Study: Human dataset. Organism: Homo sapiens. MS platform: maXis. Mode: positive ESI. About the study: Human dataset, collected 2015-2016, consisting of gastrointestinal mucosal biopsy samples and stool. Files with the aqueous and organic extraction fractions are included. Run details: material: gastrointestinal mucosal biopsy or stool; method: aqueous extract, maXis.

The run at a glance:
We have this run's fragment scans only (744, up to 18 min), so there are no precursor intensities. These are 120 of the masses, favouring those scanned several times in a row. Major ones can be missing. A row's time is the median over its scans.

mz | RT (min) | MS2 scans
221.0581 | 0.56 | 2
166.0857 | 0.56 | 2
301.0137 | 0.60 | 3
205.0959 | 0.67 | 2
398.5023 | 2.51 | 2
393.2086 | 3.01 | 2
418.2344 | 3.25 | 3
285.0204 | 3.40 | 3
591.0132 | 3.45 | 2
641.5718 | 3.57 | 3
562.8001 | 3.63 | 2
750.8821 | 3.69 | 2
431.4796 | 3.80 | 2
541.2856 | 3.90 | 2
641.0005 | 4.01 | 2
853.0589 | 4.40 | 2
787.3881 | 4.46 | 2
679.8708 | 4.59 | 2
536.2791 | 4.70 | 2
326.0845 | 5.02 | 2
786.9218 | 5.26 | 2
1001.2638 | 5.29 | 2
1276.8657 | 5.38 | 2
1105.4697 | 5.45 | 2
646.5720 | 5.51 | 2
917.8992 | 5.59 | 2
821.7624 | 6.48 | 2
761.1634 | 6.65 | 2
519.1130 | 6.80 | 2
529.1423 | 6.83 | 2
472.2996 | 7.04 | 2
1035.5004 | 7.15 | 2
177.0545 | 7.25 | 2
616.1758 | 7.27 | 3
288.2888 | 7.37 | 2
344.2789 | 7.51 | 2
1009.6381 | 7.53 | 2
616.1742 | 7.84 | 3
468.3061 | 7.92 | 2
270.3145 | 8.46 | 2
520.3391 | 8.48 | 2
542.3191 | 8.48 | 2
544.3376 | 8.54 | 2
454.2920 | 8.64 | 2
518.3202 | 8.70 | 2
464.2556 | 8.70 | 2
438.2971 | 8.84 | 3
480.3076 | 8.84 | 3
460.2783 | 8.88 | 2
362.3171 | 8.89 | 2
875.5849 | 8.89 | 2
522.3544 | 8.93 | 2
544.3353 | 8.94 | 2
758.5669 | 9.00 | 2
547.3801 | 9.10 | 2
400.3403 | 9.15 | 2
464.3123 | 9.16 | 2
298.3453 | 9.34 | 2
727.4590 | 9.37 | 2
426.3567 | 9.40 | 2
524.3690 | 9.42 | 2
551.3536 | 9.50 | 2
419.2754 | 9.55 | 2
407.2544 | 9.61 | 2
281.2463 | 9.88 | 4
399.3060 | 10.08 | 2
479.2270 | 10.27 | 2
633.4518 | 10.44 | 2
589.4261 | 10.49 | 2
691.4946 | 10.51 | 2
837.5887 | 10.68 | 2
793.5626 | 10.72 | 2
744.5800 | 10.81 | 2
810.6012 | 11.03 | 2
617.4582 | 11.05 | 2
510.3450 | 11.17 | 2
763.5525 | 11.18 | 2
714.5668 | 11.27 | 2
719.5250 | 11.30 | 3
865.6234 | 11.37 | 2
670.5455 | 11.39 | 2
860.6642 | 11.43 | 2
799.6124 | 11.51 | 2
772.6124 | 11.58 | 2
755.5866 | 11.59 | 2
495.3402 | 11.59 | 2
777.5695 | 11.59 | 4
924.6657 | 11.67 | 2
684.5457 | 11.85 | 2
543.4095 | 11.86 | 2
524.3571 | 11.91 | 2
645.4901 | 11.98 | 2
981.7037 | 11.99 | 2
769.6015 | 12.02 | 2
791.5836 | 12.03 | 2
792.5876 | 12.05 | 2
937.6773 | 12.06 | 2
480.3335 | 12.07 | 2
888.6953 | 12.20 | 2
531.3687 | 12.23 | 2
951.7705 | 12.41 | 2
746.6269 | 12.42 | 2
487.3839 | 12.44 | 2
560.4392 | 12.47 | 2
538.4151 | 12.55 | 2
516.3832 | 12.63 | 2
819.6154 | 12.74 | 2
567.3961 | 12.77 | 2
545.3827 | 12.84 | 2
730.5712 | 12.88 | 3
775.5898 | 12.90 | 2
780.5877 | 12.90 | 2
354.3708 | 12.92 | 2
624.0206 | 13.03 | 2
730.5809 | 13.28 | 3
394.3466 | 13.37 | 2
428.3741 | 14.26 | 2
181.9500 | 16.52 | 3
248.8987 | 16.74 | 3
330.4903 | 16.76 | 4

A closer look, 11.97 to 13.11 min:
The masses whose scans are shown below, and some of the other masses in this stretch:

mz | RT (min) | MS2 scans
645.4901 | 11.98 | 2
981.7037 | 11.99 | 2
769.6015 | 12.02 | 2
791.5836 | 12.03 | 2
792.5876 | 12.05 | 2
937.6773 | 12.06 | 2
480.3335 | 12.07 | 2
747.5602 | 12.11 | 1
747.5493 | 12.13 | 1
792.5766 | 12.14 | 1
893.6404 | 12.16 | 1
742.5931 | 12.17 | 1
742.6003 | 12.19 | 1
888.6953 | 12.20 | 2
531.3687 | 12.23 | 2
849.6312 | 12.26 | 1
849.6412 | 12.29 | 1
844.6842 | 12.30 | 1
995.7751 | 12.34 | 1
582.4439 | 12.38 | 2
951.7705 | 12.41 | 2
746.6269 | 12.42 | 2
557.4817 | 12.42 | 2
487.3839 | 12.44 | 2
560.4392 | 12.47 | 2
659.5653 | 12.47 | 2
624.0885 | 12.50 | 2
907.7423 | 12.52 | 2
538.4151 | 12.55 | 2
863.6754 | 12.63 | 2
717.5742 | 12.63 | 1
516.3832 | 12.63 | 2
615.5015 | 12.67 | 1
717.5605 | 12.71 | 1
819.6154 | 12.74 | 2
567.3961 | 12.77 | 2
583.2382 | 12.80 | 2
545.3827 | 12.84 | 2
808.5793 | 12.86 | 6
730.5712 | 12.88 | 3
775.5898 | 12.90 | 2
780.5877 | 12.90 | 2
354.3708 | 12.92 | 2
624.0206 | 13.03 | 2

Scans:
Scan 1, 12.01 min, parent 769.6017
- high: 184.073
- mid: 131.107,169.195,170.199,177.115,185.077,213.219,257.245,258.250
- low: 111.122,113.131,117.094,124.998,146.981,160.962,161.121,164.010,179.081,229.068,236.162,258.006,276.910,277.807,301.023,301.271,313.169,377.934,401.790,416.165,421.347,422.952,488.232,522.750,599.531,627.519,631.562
By mass alone: 169.195 C12H25+, 113.131 C8H17+.

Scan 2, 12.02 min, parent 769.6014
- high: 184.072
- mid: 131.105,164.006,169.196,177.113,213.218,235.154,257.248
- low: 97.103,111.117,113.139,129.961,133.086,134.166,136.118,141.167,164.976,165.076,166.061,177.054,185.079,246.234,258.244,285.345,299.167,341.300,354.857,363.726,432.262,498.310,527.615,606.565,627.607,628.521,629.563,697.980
By mass alone: 169.196 C12H25+, 111.117 C8H15+.

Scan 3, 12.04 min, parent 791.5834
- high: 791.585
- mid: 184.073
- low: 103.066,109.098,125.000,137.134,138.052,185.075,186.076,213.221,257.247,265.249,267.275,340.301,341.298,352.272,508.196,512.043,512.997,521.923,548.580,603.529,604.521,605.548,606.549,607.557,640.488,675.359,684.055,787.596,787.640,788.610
Tentative composition C46H81NO7P+. What was isolated is the M+1 isotope of that ion.

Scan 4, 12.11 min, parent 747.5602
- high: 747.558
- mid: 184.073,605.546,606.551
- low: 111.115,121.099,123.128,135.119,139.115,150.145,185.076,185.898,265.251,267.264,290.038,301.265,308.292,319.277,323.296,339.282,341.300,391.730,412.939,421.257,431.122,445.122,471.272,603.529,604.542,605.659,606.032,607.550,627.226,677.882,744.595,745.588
Tentative composition C40H80N2O8P+. A better scan would help confirm this.
Peaks:
- 184.073 = C5H15NO4P+
- 265.251 = C18H33O+
- 323.296 = C21H39O2+
- 604.542 = C35H75NO4P+
- 607.550 = C34H76N2O4P+
- 747.558 = precursor

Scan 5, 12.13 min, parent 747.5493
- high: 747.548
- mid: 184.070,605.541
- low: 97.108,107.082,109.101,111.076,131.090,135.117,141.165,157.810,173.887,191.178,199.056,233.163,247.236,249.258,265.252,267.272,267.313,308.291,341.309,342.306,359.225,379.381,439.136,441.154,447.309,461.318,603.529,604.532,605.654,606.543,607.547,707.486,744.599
By mass alone: 141.165 C10H21+, 135.117 C10H15+.

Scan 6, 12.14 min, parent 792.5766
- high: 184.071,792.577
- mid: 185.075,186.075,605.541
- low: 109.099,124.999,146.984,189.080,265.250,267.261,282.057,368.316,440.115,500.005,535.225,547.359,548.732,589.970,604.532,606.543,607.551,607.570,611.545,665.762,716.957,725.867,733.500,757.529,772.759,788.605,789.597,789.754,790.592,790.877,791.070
Tentative composition C42H83NO10P+.

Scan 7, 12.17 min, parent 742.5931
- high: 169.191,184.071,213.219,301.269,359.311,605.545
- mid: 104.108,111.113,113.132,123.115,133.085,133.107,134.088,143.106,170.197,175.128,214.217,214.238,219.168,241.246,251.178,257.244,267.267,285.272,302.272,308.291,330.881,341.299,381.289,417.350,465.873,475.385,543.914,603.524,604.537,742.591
By mass alone: 113.132 C8H17+, 104.108 C5H14NO+.

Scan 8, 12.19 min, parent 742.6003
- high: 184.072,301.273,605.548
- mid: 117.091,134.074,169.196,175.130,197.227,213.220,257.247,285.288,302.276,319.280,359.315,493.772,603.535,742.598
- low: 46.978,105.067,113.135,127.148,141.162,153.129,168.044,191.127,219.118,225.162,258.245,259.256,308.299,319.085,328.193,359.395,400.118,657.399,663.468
By mass alone: 169.196 C12H25+, 153.129 C10H17O+, 127.148 C9H19+.

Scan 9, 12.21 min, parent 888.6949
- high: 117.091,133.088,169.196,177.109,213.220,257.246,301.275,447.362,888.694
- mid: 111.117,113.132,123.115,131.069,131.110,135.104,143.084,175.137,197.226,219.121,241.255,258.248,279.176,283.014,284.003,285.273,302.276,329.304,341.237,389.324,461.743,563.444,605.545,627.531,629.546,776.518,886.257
By mass alone: 169.196 C12H25+, 113.132 C8H17+, 111.117 C8H15+.

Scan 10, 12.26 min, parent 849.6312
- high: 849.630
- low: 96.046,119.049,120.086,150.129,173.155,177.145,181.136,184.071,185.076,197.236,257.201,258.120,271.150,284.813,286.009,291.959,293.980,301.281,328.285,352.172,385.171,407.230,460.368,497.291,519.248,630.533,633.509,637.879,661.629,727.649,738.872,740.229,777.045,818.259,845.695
Tentative composition C45H90N2O10P+. This ion alone may not settle the call.

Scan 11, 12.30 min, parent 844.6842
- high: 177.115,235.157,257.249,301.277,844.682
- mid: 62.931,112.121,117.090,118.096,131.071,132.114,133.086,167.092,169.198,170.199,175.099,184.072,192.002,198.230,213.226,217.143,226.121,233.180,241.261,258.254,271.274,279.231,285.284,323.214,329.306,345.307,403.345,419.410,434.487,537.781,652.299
Tentatively the lipid PC 40:1 (C48H94NO8P, [M+H]+). A better scan would help confirm this.
Peaks:
- 117.090 = C6H13O2+
- 131.071 = C6H11O3+
- 167.092 = C6H15O5+
- 184.072 = C5H15NO4P+
- 217.143 = C11H21O4+
- 257.249 = C16H33O2+
- 279.231 = C18H31O2+
- 329.306 = C20H41O3+
- 844.682 = precursor

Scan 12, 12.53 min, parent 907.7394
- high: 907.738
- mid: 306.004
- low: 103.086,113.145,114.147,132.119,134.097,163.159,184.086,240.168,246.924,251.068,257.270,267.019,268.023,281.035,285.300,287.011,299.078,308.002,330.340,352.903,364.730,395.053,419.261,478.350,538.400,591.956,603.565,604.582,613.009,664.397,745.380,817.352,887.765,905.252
By mass alone: 134.097 C9H12N+, 103.086 C4H11N2O+.

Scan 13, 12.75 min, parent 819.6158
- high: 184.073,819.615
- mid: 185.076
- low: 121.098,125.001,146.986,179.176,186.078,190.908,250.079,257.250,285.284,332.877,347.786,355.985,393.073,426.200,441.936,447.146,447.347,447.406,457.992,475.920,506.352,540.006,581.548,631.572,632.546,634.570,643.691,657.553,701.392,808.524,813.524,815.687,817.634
Probably PC 36:2;O, C44H84NO9P, as [M+NH4]+.
Peaks:
- 121.098 = C4H13N2O2+
- 125.001 = C2H6O4P+
- 146.986 = C4H4O4P+
- 184.073 = C5H15NO4P+
- 581.548 = C37H73O4+
- 631.572 = C40H75N2O3+
- 819.615 = precursor

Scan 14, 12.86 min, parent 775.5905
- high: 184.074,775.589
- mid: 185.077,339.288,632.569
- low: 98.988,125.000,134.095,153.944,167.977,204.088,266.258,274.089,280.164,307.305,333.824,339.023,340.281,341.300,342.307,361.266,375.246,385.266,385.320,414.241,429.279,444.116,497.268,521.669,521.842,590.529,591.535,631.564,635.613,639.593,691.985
Probably PC 34:2, C42H80NO8P, as [M+NH4]+.
Peaks:
- 125.000 = C2H6O4P+
- 184.074 = C5H15NO4P+
- 204.088 = C8H14NO5+
- 339.288 = C21H39O3+
- 429.279 = C23H42O5P+
- 775.589 = precursor

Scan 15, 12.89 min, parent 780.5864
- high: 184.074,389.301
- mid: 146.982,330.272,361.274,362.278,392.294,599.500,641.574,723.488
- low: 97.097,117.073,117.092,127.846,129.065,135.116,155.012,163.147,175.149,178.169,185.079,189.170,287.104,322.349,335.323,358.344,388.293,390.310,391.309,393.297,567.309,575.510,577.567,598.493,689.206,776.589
C45H83NO7P+; most likely C45H82NO7P as [M+H]+. No structure assigned.
Peaks:
- 117.092 = C6H13O2+
- 135.116 = C10H15+
- 163.147 = C12H19+
- 175.149 = C13H19+
- 287.104 = C13H20O5P+
- 322.349 = C22H44N+
- 361.274 = C23H37O3+
- 390.310 = C21H45NO3P+
- 577.567 = C42H73+
- 598.493 = C35H69NO4P+

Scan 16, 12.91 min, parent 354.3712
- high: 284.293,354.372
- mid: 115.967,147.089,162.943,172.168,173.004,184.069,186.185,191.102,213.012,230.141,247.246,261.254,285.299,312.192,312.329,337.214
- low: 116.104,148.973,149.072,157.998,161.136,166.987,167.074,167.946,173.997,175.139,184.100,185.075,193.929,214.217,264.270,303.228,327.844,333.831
Composition C23H48NO+; not identified further. A better scan would help confirm this.

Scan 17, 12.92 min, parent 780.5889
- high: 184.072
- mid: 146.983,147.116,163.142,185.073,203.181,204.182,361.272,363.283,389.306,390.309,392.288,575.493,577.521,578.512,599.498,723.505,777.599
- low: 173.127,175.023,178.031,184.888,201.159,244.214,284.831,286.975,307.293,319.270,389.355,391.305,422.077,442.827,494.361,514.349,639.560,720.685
C45H83NO7P+; most likely C45H82NO7P as [M+H]+. No structure assigned. Likely class: Glycerophospholipids.
Peaks:
- 146.983 = C4H4O4P+
- 147.116 = C11H15+
- 184.072 = C5H15NO4P+
- 361.272 = C23H37O3+
- 389.306 = C25H41O3+
- 494.361 = C25H53NO6P+
- 577.521 = C37H69O4+
- 578.512 = C36H68NO4+

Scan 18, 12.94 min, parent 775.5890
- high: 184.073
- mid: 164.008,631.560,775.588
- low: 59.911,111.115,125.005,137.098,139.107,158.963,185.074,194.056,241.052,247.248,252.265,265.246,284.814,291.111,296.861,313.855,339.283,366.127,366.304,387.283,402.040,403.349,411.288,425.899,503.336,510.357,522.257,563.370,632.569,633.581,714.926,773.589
Tentatively the lipid PC 34:2 (C42H80NO8P, [M+NH4]+). A better scan would help confirm this.
Peaks:
- 184.073 = C5H15NO4P+
- 775.588 = precursor

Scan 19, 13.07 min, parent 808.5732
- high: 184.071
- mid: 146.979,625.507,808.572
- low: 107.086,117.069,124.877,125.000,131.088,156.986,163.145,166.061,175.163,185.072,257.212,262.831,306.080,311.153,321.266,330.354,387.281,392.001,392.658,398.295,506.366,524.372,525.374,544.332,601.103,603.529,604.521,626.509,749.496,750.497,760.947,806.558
Tentative composition C42H83NO11P+. A better scan would help confirm this.

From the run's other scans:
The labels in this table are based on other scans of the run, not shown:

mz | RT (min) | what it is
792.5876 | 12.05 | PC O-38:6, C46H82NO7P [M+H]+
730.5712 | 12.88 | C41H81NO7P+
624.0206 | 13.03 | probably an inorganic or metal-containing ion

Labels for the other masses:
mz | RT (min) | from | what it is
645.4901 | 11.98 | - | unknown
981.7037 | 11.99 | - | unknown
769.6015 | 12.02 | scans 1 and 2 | unknown
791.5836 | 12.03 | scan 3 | perhaps an isotope peak of C46H81NO7P+
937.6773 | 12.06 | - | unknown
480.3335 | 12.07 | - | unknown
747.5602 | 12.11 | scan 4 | tentatively C40H80N2O8P+
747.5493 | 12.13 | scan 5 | unknown
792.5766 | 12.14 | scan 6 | tentatively C42H83NO10P+
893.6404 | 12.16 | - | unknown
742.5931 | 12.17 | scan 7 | unknown
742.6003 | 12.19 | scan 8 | unknown
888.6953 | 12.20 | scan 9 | unknown
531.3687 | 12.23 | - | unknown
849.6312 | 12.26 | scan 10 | tentatively C45H90N2O10P+
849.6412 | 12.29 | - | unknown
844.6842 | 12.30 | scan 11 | tentatively PC 40:1, C48H94NO8P [M+H]+
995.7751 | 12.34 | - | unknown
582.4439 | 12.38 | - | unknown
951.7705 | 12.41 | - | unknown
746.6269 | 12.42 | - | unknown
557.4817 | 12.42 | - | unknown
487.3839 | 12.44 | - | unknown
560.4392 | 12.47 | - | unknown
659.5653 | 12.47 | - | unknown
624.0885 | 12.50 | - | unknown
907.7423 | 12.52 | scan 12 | unknown
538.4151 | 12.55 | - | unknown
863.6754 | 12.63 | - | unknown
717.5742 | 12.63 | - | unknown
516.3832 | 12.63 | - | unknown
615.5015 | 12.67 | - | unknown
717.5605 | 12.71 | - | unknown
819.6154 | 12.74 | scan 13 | likely PC 36:2;O, C44H84NO9P [M+NH4]+
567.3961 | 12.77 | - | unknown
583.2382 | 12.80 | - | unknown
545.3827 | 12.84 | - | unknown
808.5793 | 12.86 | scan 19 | tentatively C42H83NO11P+
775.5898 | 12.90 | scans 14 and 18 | likely PC 34:2, C42H80NO8P [M+NH4]+
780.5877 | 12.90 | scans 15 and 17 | probably C45H82NO7P [M+H]+
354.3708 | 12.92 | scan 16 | probably C23H48NO+